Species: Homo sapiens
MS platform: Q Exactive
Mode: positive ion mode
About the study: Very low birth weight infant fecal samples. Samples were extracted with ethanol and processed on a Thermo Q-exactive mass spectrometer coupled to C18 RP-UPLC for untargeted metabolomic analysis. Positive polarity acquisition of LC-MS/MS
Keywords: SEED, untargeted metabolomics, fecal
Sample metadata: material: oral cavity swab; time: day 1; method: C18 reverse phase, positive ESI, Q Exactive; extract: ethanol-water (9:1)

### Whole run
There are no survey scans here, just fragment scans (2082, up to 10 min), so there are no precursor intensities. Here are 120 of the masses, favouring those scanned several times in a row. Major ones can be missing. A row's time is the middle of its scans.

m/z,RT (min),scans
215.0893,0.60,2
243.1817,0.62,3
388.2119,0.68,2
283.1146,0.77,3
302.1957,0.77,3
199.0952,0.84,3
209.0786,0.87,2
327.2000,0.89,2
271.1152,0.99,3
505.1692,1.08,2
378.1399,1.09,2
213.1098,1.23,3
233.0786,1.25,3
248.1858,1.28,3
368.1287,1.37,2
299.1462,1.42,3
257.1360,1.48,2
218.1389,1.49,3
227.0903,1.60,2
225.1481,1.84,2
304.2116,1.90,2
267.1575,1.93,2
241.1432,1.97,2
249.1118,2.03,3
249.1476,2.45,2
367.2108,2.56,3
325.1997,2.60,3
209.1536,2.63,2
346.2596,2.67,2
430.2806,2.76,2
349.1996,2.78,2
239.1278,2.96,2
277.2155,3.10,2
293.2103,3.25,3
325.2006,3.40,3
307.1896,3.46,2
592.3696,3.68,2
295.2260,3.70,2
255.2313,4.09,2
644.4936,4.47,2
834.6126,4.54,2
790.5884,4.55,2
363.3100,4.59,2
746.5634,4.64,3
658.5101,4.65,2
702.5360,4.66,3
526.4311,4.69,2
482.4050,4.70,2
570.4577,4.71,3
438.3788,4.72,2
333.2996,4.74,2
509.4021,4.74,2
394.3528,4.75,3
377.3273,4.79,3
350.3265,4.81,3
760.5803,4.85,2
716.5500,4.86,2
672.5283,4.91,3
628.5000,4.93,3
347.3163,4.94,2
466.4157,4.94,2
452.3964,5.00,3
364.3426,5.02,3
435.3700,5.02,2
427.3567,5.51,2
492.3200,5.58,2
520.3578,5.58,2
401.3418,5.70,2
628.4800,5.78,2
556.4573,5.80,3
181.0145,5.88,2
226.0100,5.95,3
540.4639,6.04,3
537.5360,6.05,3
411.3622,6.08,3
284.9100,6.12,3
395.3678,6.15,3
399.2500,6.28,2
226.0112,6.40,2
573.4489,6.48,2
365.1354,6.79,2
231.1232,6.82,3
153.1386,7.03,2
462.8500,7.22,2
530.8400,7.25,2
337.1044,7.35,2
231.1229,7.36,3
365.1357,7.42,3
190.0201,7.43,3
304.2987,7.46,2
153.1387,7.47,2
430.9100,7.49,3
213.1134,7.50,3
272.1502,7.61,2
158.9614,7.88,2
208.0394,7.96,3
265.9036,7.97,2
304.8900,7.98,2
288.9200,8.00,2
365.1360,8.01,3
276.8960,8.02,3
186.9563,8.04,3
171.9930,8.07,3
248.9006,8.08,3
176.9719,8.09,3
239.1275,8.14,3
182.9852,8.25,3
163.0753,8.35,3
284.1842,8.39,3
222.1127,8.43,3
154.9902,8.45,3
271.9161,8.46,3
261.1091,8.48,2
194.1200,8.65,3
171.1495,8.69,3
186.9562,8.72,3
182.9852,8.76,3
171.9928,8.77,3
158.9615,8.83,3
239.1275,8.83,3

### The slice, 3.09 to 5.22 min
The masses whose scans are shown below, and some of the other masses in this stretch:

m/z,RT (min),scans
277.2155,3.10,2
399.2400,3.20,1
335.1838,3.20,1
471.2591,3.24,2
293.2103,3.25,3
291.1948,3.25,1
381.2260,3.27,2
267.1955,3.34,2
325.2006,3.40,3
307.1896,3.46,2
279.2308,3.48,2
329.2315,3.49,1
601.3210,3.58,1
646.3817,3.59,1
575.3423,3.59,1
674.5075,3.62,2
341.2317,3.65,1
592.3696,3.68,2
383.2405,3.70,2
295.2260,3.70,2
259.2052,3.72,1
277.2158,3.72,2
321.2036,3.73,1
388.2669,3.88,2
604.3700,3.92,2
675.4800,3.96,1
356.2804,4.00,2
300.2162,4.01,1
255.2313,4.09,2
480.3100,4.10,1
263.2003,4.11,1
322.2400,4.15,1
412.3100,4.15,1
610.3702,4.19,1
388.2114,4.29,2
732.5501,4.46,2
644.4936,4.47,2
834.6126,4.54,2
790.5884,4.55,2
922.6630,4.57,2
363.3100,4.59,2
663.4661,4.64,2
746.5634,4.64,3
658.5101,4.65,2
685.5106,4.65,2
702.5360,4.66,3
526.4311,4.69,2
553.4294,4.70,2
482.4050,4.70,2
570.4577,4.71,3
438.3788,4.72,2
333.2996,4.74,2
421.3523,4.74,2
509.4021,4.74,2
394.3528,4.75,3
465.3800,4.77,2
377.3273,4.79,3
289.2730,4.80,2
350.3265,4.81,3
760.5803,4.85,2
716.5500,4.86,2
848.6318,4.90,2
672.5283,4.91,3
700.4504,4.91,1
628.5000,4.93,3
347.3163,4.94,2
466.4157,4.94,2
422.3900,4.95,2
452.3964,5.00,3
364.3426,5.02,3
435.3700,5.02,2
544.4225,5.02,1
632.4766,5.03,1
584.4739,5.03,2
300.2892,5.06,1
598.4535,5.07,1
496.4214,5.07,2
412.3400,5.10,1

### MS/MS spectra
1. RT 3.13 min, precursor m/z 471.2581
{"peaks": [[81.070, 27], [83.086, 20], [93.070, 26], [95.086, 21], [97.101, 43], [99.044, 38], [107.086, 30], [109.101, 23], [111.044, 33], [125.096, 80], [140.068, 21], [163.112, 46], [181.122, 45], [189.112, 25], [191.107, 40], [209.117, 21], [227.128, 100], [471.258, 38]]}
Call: Best ion formula, uncertain: C24H39O9+. Estimated probability 0.88.
Peak assignments: 471.258 precursor; 227.128 C12H19O4+; 209.117 C12H17O3+; 191.107 C12H15O2+; 189.112 C9H17O4+; 181.122 C11H17O2+; 163.112 C11H15O+; 125.096 C8H13O+; 111.044 C6H7O2+; 109.101 C8H13+; 107.086 C8H11+; 99.044 C5H7O2+; 97.101 C7H13+; 95.086 C7H11+; 93.070 C7H9+; 83.086 C6H11+; 81.070 C6H9+

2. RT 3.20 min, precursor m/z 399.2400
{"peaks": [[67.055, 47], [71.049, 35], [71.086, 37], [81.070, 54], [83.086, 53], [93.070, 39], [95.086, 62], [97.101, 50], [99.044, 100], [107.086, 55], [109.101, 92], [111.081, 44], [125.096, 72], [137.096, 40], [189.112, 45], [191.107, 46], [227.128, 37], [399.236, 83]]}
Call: Best ion formula, uncertain: C21H35O7+. Estimated probability 0.74.
Peak assignments: 399.236 precursor; 227.128 C12H19O4+; 191.107 C12H15O2+; 189.112 C9H17O4+; 137.096 C9H13O+; 125.096 C8H13O+; 111.081 C7H11O+; 109.101 C8H13+; 107.086 C8H11+; 99.044 C5H7O2+; 97.101 C7H13+; 95.086 C7H11+; 93.070 C7H9+; 83.086 C6H11+; 81.070 C6H9+; 71.086 C5H11+; 71.049 C4H7O+; 67.055 C5H7+

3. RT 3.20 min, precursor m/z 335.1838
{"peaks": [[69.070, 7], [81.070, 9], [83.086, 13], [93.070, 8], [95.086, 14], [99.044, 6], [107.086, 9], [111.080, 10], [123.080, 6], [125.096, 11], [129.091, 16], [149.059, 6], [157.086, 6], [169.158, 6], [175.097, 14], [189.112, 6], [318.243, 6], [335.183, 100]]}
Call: Ion C17H28NaO5+, likely [M+Na]+ of C17H28O5; structure open. Estimated probability 0.79.
Peak assignments: 335.183 precursor; 189.112 C9H17O4+; 175.097 C8H15O4+; 169.158 C11H21O+; 157.086 C8H13O3+; 149.059 C9H9O2+; 129.091 C7H13O2+; 125.096 C8H13O+; 123.080 C8H11O+; 111.080 C7H11O+; 107.086 C8H11+; 99.044 C5H7O2+; 95.086 C7H11+; 93.070 C7H9+; 83.086 C6H11+; 81.070 C6H9+; 69.070 C5H9+

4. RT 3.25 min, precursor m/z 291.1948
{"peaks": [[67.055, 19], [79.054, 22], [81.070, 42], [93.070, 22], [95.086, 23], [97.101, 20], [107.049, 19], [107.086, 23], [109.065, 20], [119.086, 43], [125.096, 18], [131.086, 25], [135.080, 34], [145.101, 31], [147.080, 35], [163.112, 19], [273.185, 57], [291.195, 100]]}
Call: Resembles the [M+H-2H2O]+ spectrum of FA 18:2;O3 (m/z 293.2111); the precursor differs by -H2. That gives C18H27O3+. The scaffold is a hypothesis.
Peak assignments: 291.195 precursor; 273.185 C18H25O2+ (H2O lost); 163.112 C11H15O+; 147.080 C10H11O+; 145.101 C11H13+; 135.080 C9H11O+; 131.086 C10H11+; 125.096 C8H13O+; 119.086 C9H11+; 109.065 C7H9O+; 107.086 C8H11+; 107.049 C7H7O+; 97.101 C7H13+; 95.086 C7H11+; 93.070 C7H9+; 81.070 C6H9+; 79.054 C6H7+; 67.055 C5H7+

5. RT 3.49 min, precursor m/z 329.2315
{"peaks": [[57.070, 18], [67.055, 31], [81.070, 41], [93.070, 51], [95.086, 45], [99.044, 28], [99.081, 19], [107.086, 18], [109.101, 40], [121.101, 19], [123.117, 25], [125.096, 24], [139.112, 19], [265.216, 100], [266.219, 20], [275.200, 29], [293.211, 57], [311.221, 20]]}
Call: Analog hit: Nephromopsic acid | CCCCCCCCCCCCCC1OC(=O)C(C)C1C(=O)O | [M+H]+ | delta +1.9793 | +O -CH2. Ion C18H33O5+, neutral C18H32O5. The scaffold is a hypothesis.
Peak assignments: 311.221 C18H31O4+ (H2O lost); 293.211 C18H29O3+ (2 H2O lost); 275.200 C18H27O2+ (3 H2O lost); 265.216 C17H29O2+ (CH2O2 + H2O lost); 139.112 C9H15O+; 125.096 C8H13O+; 123.117 C9H15+; 121.101 C9H13+; 109.101 C8H13+; 107.086 C8H11+; 99.081 C6H11O+; 99.044 C5H7O2+; 95.086 C7H11+; 93.070 C7H9+; 81.070 C6H9+; 67.055 C5H7+; 57.070 C4H9+

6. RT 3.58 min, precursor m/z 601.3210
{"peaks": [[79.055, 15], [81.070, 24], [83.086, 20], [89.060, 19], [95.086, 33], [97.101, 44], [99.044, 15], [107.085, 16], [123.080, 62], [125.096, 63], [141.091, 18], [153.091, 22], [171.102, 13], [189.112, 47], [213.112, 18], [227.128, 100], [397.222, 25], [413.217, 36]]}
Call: Ion C30H49O12+, likely [M+H]+ of C30H48O12; structure open. A better scan would help confirm this. Estimated probability 0.86.
Peak assignments: 413.217 C21H33O8+; 397.222 C21H33O7+; 227.128 C12H19O4+; 213.112 C11H17O4+; 189.112 C9H17O4+; 171.102 C9H15O3+; 153.091 C9H13O2+; 141.091 C8H13O2+; 125.096 C8H13O+; 123.080 C8H11O+; 107.085 C8H11+; 99.044 C5H7O2+; 97.101 C7H13+; 95.086 C7H11+; 89.060 C4H9O2+; 83.086 C6H11+; 81.070 C6H9+; 79.055 C6H7+

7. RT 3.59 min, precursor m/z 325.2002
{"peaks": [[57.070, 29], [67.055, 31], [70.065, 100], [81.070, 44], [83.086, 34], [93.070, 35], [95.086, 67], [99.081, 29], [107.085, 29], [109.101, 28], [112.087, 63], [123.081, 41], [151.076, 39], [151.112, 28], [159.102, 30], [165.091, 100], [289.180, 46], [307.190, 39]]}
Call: Neutral losses: H2O to 307.190, 2 H2O to 289.180. Fragments with one fitting formula: 109.101 C8H13+, 107.085 C8H11+, 95.086 C7H11+, 93.070 C7H9+, 83.086 C6H11+, 81.070 C6H9+, 70.065 C4H8N+, 67.055 C5H7+, 57.070 C4H9+. Commonly read as 70.065 (proline immonium), though other structures fit.

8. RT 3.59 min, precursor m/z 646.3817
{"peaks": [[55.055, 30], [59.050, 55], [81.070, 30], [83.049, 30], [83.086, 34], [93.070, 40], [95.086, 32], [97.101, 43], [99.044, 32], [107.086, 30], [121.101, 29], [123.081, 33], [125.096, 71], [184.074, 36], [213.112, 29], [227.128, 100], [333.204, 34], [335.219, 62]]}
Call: Fragments with one fitting formula: 121.101 C9H13+, 107.086 C8H11+, 97.101 C7H13+, 95.086 C7H11+, 93.070 C7H9+, 83.086 C6H11+, 81.070 C6H9+, 59.050 C3H7O+, 55.055 C4H7+.

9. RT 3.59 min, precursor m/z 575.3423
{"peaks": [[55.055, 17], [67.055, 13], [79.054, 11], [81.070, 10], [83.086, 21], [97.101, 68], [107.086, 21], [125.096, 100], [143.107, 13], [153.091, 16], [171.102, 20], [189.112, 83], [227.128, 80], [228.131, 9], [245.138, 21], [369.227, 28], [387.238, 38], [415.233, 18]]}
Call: Best ion formula, uncertain: C29H51O11+.
Peak assignments: 415.233 C21H35O8+; 387.238 C20H35O7+; 369.227 C20H33O6+; 245.138 C12H21O5+; 227.128 C12H19O4+; 189.112 C9H17O4+; 171.102 C9H15O3+; 153.091 C9H13O2+; 143.107 C8H15O2+; 125.096 C8H13O+; 107.086 C8H11+; 97.101 C7H13+; 83.086 C6H11+; 81.070 C6H9+; 79.054 C6H7+; 67.055 C5H7+; 55.055 C4H7+

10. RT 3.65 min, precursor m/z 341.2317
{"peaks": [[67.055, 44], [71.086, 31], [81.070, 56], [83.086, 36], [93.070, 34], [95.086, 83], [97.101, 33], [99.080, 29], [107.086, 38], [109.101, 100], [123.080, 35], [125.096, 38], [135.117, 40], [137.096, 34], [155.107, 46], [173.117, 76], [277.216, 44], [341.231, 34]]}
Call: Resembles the [M+H]+ spectrum of FA 18:2;O (m/z 297.2424); the precursor differs by +CO2. So [M+H]+ of C19H32O5. The link is tentative.
Peak assignments: 341.231 precursor; 155.107 C9H15O2+; 135.117 C10H15+; 125.096 C8H13O+; 109.101 C8H13+; 107.086 C8H11+; 99.080 C6H11O+; 97.101 C7H13+; 95.086 C7H11+; 93.070 C7H9+; 83.086 C6H11+; 81.070 C6H9+; 71.086 C5H11+; 67.055 C5H7+

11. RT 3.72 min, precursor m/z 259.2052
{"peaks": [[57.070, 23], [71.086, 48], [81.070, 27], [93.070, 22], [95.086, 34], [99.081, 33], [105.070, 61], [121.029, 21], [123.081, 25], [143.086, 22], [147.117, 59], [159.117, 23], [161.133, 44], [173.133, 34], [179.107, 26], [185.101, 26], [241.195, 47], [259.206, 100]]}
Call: The ion is C18H27O+. Estimated probability 1.00.
Peak assignments: 259.206 precursor; 241.195 C18H25+ (H2O lost); 173.133 C13H17+ (C5H10O lost); 161.133 C12H17+ (C6H10O lost); 159.117 C12H15+; 147.117 C11H15+; 143.086 C11H11+; 123.081 C8H11O+; 105.070 C8H9+; 99.081 C6H11O+; 95.086 C7H11+; 93.070 C7H9+; 81.070 C6H9+; 71.086 C5H11+; 57.070 C4H9+

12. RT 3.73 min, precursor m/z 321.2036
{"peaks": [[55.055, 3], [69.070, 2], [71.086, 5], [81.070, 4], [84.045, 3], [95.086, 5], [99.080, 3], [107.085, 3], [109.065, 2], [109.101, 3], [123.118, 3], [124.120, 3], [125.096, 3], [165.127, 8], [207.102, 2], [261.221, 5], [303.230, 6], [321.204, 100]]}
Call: Ion C17H30NaO4+, likely [M+Na]+ of C17H30O4; structure open. Another ion of the same compound would help confirm this. Estimated probability 0.91.
Peak assignments: 321.204 precursor; 165.127 C11H17O+; 125.096 C8H13O+; 123.118 C9H15+; 109.101 C8H13+; 109.065 C7H9O+; 107.085 C8H11+; 99.080 C6H11O+; 95.086 C7H11+; 81.070 C6H9+; 71.086 C5H11+; 69.070 C5H9+; 55.055 C4H7+

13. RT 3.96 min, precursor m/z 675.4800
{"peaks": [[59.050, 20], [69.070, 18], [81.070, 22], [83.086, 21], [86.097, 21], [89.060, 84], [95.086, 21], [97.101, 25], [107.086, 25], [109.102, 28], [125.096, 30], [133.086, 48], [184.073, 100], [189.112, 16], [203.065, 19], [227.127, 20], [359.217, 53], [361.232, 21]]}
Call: Fragments with one fitting formula: 109.102 C8H13+, 107.086 C8H11+, 97.101 C7H13+, 95.086 C7H11+, 89.060 C4H9O2+, 86.097 C5H12N+, 83.086 C6H11+, 81.070 C6H9+, 69.070 C5H9+, 59.050 C3H7O+. Commonly read as 89.060 (polyethylene glycol unit), though other structures fit.

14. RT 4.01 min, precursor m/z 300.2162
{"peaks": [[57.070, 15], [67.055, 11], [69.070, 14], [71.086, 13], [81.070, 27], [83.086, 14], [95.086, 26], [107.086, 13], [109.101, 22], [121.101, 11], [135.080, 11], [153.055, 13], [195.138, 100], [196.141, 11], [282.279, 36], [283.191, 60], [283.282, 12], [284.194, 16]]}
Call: Ion C16H30NO4+, likely [M+NH4]+ of C16H26O4; structure open. Estimated probability 0.96.
Peak assignments: 283.191 C16H27O4+ (NH3 lost); 195.138 C12H19O2+; 153.055 C8H9O3+; 135.080 C9H11O+; 121.101 C9H13+; 109.101 C8H13+; 107.086 C8H11+; 95.086 C7H11+; 83.086 C6H11+; 81.070 C6H9+; 71.086 C5H11+; 69.070 C5H9+; 67.055 C5H7+; 57.070 C4H9+

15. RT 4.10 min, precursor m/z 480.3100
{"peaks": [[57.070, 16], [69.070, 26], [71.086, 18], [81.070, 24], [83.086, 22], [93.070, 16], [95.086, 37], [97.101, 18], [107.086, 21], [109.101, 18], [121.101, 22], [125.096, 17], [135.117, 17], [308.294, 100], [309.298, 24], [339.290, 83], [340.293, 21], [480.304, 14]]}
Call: The ion is C23H47NO7P+. Estimated probability 1.00. Class: Glycerophospholipids.
Peak assignments: 480.304 precursor; 339.290 C21H39O3+; 308.294 C20H38NO+; 135.117 C10H15+; 125.096 C8H13O+; 121.101 C9H13+; 109.101 C8H13+; 107.086 C8H11+; 97.101 C7H13+; 95.086 C7H11+; 93.070 C7H9+; 83.086 C6H11+; 81.070 C6H9+; 71.086 C5H11+; 69.070 C5H9+; 57.070 C4H9+

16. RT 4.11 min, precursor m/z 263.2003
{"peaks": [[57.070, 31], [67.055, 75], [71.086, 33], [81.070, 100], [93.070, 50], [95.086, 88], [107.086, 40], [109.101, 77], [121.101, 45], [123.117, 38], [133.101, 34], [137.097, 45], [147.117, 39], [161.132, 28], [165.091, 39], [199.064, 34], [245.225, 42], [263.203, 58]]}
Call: Fragments with one fitting formula: 161.132 C12H17+, 147.117 C11H15+, 137.097 C9H13O+, 133.101 C10H13+, 123.117 C9H15+, 121.101 C9H13+, 109.101 C8H13+, 107.086 C8H11+, 95.086 C7H11+, 93.070 C7H9+, 81.070 C6H9+, 71.086 C5H11+, 67.055 C5H7+, 57.070 C4H9+.

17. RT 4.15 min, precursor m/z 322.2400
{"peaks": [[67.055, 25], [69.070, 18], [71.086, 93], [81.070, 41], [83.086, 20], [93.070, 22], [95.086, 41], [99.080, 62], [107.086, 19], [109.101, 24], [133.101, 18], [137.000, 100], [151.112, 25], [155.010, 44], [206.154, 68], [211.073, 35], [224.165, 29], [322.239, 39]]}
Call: The ion is C19H32NO3+. Estimated probability 0.98.
Peak assignments: 322.239 precursor; 224.165 C13H22NO2+ (C6H10O lost); 206.154 C13H20NO+; 151.112 C10H15O+; 133.101 C10H13+; 109.101 C8H13+; 107.086 C8H11+; 99.080 C6H11O+; 95.086 C7H11+; 93.070 C7H9+; 83.086 C6H11+; 81.070 C6H9+; 71.086 C5H11+; 69.070 C5H9+; 67.055 C5H7+

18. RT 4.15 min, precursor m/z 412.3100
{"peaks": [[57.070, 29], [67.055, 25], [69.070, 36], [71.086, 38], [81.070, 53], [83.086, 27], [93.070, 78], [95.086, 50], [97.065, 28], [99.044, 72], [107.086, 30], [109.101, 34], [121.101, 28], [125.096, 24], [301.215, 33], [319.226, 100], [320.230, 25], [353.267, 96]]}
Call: Fragments with one fitting formula: 121.101 C9H13+, 109.101 C8H13+, 107.086 C8H11+, 95.086 C7H11+, 93.070 C7H9+, 83.086 C6H11+, 81.070 C6H9+, 71.086 C5H11+, 69.070 C5H9+, 67.055 C5H7+, 57.070 C4H9+.

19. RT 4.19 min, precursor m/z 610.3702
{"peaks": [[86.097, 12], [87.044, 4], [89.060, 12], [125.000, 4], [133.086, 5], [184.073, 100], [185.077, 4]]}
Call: The ion is C29H57NO10P+. Estimated probability 0.99. Class: Glycerophospholipids.
Peak assignments: 184.073 C5H15NO4P+; 133.086 C6H13O3+; 125.000 C2H6O4P+; 89.060 C4H9O2+; 87.044 C4H7O2+; 86.097 C5H12N+

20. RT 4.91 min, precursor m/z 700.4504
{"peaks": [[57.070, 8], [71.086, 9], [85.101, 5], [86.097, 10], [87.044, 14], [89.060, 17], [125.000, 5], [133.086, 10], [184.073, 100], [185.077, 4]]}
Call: Fragments with one fitting formula: 89.060 C4H9O2+, 87.044 C4H7O2+, 86.097 C5H12N+, 85.101 C6H13+, 71.086 C5H11+, 57.070 C4H9+. Commonly read as 89.060 (polyethylene glycol unit), though other structures fit.

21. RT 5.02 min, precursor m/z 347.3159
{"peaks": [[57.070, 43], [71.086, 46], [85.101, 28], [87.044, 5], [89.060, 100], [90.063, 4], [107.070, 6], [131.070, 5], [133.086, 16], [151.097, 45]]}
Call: [M+H]+ of C20H42O4; probably 2-[2-(2-tetradecoxyethoxy)ethoxy]ethanol, CCCCCCCCCCCCCCOCCOCCOCCO or a near isomer. Estimated probability 0.71. Class: Organooxygen compounds.
Peak assignments: 151.097 C6H15O4+; 131.070 C6H11O3+; 107.070 C4H11O3+; 87.044 C4H7O2+; 85.101 C6H13+; 71.086 C5H11+; 57.070 C4H9+

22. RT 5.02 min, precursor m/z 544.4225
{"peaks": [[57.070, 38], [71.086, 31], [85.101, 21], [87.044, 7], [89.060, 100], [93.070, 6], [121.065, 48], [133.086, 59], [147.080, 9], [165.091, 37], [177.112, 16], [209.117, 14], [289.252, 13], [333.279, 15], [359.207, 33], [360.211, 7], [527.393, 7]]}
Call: Ion C30H58NO7+, likely [M+NH4]+ of C30H54O7; structure open. Estimated probability 1.00. Class: Benzene and substituted derivatives.
Peak assignments: 527.393 C30H55O7+ (NH3 lost); 359.207 C18H31O7+; 289.252 C20H33O+; 209.117 C12H17O3+; 165.091 C10H13O2+; 147.080 C10H11O+; 121.065 C8H9O+; 93.070 C7H9+; 87.044 C4H7O2+; 85.101 C6H13+; 71.086 C5H11+; 57.070 C4H9+

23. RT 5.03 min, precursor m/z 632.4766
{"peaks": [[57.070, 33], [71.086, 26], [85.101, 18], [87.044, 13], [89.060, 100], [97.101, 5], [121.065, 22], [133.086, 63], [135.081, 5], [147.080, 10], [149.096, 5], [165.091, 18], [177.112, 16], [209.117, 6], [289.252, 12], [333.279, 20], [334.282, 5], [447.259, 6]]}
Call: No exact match. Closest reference: Nonoxynol-9, CCCCCCCCCc1ccc(OCCOCCOCCOCCOCCOCCOCCOCCOCCO)cc1 ([M+NH4]+ 634.4525), shifted by -1.9793 (+CH2 -O). That gives C34H62O9 ([M+NH4]+). The scaffold is a hypothesis.
Peak assignments: 333.279 C22H37O2+; 289.252 C20H33O+; 209.117 C12H17O3+; 165.091 C10H13O2+; 149.096 C10H13O+; 147.080 C10H11O+; 135.081 C9H11O+; 121.065 C8H9O+; 87.044 C4H7O2+; 85.101 C6H13+; 71.086 C5H11+; 57.070 C4H9+

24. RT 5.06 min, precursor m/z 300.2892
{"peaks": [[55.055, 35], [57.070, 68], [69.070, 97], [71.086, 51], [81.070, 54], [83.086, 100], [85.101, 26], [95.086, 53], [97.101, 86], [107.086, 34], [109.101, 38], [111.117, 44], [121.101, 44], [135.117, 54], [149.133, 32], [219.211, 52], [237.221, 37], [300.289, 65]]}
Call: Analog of FA 18:1 amide; mass difference +18.0106, +H2O. That gives C18H38NO2+. Reads as water added: a hydrated form, or a less dehydrated ion of the same compound. The link is tentative.
Peak assignments: 300.289 precursor; 149.133 C11H17+; 135.117 C10H15+; 121.101 C9H13+; 111.117 C8H15+; 109.101 C8H13+; 107.086 C8H11+; 97.101 C7H13+; 95.086 C7H11+; 85.101 C6H13+; 83.086 C6H11+; 81.070 C6H9+; 71.086 C5H11+; 69.070 C5H9+; 57.070 C4H9+; 55.055 C4H7+

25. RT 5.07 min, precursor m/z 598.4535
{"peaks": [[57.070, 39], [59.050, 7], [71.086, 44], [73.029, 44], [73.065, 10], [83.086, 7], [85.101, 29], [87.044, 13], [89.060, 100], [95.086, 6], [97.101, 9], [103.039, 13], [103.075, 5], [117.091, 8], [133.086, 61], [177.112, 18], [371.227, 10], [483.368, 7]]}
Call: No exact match. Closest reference: Polidocanol, CCCCCCCCCCCCOCCOCCOCCOCCOCCOCCOCCOCCOCCO ([M+NH4]+ 600.4681), shifted by -2.0157 (-H2). Likely C30H60O10, observed as [M+NH4]+. The link is tentative.
Peak assignments: 177.112 C8H17O4+; 133.086 C6H13O3+; 117.091 C6H13O2+; 97.101 C7H13+; 95.086 C7H11+; 89.060 C4H9O2+; 87.044 C4H7O2+; 85.101 C6H13+; 83.086 C6H11+; 73.065 C4H9O+; 71.086 C5H11+; 57.070 C4H9+

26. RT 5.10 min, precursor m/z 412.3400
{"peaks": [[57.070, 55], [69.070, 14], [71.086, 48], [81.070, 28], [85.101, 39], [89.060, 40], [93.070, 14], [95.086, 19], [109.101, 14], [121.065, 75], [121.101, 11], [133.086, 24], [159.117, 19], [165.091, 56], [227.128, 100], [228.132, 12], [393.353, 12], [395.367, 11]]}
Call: Ion C24H46NO4+, likely [M+NH4]+ of C24H42O4; structure open. Estimated probability 0.96.
Peak assignments: 227.128 C12H19O4+; 165.091 C10H13O2+; 159.117 C12H15+; 121.101 C9H13+; 121.065 C8H9O+; 109.101 C8H13+; 95.086 C7H11+; 93.070 C7H9+; 85.101 C6H13+; 81.070 C6H9+; 71.086 C5H11+; 69.070 C5H9+; 57.070 C4H9+
Candidates for C24H42O4 [M+NH4]+, with the chance of each: 2-[2-(2-dodecoxyethoxy)ethoxy]ethoxybenzene, CCCCCCCCCCCCOCCOCCOCCOc1ccccc1 (16%); none of these (84%)

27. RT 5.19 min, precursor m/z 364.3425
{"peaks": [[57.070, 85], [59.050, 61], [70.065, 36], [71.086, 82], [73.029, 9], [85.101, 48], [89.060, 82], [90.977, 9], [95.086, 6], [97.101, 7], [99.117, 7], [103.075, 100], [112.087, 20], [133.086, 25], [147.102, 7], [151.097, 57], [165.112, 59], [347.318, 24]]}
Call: Appears at about the same time as scan 21, and the two masses fit one molecule, C20H42O4, as [M+H]+ there and [M+NH4]+ here. The ion is then C20H46NO4+.
Peak assignments: 347.318 C20H43O4+ (NH3 lost); 165.112 C7H17O4+; 151.097 C6H15O4+; 147.102 C7H15O3+; 103.075 C5H11O2+; 99.117 C7H15+; 97.101 C7H13+; 95.086 C7H11+; 85.101 C6H13+; 73.029 C3H5O2+; 71.086 C5H11+; 59.050 C3H7O+; 57.070 C4H9+

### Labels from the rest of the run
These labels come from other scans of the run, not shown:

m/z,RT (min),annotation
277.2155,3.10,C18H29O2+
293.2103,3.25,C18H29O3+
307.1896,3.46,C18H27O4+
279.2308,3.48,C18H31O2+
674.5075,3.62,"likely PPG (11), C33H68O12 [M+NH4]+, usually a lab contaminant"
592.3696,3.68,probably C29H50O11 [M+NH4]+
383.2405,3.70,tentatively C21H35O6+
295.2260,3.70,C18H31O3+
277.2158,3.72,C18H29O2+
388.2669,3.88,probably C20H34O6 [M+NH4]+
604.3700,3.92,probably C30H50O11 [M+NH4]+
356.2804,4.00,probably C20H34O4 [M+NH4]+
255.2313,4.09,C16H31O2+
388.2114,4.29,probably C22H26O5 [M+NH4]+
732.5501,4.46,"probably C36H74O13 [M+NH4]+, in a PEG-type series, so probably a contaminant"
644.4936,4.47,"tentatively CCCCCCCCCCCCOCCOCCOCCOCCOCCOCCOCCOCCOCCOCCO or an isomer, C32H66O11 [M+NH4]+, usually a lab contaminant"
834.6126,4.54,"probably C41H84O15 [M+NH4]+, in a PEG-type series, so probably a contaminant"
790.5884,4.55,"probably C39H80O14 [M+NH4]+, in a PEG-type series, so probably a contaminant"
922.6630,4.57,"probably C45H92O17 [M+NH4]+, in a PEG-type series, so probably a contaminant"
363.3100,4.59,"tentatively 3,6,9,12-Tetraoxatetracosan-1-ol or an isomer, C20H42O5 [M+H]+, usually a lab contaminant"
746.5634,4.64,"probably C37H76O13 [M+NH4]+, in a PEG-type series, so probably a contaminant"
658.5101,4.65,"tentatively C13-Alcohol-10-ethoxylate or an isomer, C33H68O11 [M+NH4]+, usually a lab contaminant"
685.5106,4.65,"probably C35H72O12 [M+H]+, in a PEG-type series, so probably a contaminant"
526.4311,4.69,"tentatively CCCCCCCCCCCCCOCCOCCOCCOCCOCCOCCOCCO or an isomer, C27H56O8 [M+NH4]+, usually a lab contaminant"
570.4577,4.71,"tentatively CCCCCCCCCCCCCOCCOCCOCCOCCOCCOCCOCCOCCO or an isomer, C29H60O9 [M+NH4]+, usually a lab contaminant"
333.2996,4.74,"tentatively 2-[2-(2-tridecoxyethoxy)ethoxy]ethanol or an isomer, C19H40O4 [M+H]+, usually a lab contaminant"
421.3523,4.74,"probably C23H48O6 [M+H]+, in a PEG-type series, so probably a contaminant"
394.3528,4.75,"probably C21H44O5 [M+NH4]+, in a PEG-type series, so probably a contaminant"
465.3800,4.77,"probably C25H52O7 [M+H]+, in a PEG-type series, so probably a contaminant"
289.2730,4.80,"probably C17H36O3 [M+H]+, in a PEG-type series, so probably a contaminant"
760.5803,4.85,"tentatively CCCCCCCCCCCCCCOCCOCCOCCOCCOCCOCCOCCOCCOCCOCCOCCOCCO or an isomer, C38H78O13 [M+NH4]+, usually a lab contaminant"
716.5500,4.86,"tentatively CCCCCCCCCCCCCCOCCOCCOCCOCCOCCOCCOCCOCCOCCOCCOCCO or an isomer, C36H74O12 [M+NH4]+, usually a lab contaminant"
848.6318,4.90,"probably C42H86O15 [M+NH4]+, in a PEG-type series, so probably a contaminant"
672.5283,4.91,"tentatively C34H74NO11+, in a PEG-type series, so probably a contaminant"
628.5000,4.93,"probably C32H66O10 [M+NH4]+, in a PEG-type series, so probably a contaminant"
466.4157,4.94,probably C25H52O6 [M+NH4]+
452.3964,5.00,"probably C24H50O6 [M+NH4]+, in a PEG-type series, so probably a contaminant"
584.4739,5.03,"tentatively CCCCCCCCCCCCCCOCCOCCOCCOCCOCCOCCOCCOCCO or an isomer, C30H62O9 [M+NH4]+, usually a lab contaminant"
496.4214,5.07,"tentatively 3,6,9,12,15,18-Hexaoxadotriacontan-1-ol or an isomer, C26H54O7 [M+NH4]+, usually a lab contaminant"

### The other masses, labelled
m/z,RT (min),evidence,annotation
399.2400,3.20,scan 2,tentatively C21H35O7+
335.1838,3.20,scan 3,probably C17H28O5 [M+Na]+
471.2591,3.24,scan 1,tentatively C24H39O9+
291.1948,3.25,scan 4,C18H27O3+
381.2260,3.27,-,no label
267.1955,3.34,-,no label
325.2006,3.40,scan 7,no label
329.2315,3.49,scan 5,probably C18H32O5 [M+H]+
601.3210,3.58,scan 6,probably C30H48O12 [M+H]+
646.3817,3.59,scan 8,no label
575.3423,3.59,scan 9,tentatively C29H51O11+
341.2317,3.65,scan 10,probably C19H32O5 [M+H]+
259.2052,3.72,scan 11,C18H27O+
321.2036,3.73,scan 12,probably C17H30O4 [M+Na]+
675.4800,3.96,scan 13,no label
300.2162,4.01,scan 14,probably C16H26O4 [M+NH4]+
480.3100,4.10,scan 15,C23H47NO7P+
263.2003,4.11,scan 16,no label
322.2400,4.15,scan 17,C19H32NO3+
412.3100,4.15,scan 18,no label
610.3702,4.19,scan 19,C29H57NO10P+
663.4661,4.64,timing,"probably [M+Na]+ of the molecule that gives 658.5101 (tentatively C13-Alcohol-10-ethoxylate or an isomer), usually a lab contaminant"
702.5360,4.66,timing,"probably [M+NH4]+ of the molecule that gives 685.5106 (C35H72O12), in a PEG-type series, so probably a contaminant"
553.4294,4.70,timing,"probably [M+H]+ of the molecule that gives 570.4577 (tentatively CCCCCCCCCCCCCOCCOCCOCCOCCOCCOCCOCCOCCO or an isomer), usually a lab contaminant"
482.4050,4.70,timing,"probably [M+NH4]+ of the molecule that gives 465.3800 (C25H52O7), in a PEG-type series, so probably a contaminant"
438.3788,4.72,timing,"probably [M+NH4]+ of the molecule that gives 421.3523 (C23H48O6), in a PEG-type series, so probably a contaminant"
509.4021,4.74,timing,"probably [M+H]+ of the molecule that gives 526.4311 (tentatively CCCCCCCCCCCCCOCCOCCOCCOCCOCCOCCOCCO or an isomer), usually a lab contaminant"
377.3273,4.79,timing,"probably [M+H]+ of the molecule that gives 394.3528 (C21H44O5), in a PEG-type series, so probably a contaminant"
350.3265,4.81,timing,"probably [M+NH4]+ of the molecule that gives 333.2996 (tentatively 2-[2-(2-tridecoxyethoxy)ethoxy]ethanol or an isomer), usually a lab contaminant"
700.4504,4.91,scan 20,no label
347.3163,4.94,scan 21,"likely 2-[2-(2-tetradecoxyethoxy)ethoxy]ethanol or an isomer, C20H42O4 [M+H]+, usually a lab contaminant"
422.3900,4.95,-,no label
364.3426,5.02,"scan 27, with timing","probably [M+NH4]+ of the molecule that gives 347.3163 (likely 2-[2-(2-tetradecoxyethoxy)ethoxy]ethanol or an isomer), usually a lab contaminant"
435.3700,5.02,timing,"probably [M+H]+ of the molecule that gives 452.3964 (C24H50O6), in a PEG-type series, so probably a contaminant"
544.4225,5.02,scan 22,probably C30H54O7 [M+NH4]+
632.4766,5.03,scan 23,probably C34H62O9 [M+NH4]+
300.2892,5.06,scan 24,C18H38NO2+
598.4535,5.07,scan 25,probably C30H60O10 [M+NH4]+
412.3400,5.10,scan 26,probably C24H42O4 [M+NH4]+

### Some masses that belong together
- At 4.65 min, 2 masses probably come from one molecule, tentatively C13-Alcohol-10-ethoxylate or an isomer (C33H68O11), usually a lab contaminant: 658.5101 [M+NH4]+ and 663.4661 [M+Na]+.
- At 4.65 min, 2 masses probably come from one molecule, C35H72O12, in a PEG-type series, so probably a contaminant: 685.5106 [M+H]+ and 702.5360 [M+NH4]+.
- At 4.69 min, 2 masses probably come from one molecule, tentatively CCCCCCCCCCCCCOCCOCCOCCOCCOCCOCCOCCO or an isomer (C27H56O8), usually a lab contaminant: 526.4311 [M+NH4]+ and 509.4021 [M+H]+.
- At 4.71 min, 2 masses probably come from one molecule, tentatively CCCCCCCCCCCCCOCCOCCOCCOCCOCCOCCOCCOCCO or an isomer (C29H60O9), usually a lab contaminant: 570.4577 [M+NH4]+ and 553.4294 [M+H]+.
- At 4.74 min, 2 masses probably come from one molecule, tentatively 2-[2-(2-tridecoxyethoxy)ethoxy]ethanol or an isomer (C19H40O4), usually a lab contaminant: 333.2996 [M+H]+ and 350.3265 [M+NH4]+.
- At 4.74 min, 2 masses probably come from one molecule, C23H48O6, in a PEG-type series, so probably a contaminant: 421.3523 [M+H]+ and 438.3788 [M+NH4]+.
- At 4.75 min, 2 masses probably come from one molecule, C21H44O5, in a PEG-type series, so probably a contaminant: 394.3528 [M+NH4]+ and 377.3273 [M+H]+.
- At 4.77 min, 2 masses probably come from one molecule, C25H52O7, in a PEG-type series, so probably a contaminant: 465.3800 [M+H]+ and 482.4050 [M+NH4]+.
- At 4.94 min, 2 masses probably come from one molecule, likely 2-[2-(2-tetradecoxyethoxy)ethoxy]ethanol or an isomer (C20H42O4), usually a lab contaminant: 347.3163 [M+H]+ and 364.3426 [M+NH4]+.
- At 5.00 min, 2 masses probably come from one molecule, C24H50O6, in a PEG-type series, so probably a contaminant: 452.3964 [M+NH4]+ and 435.3700 [M+H]+.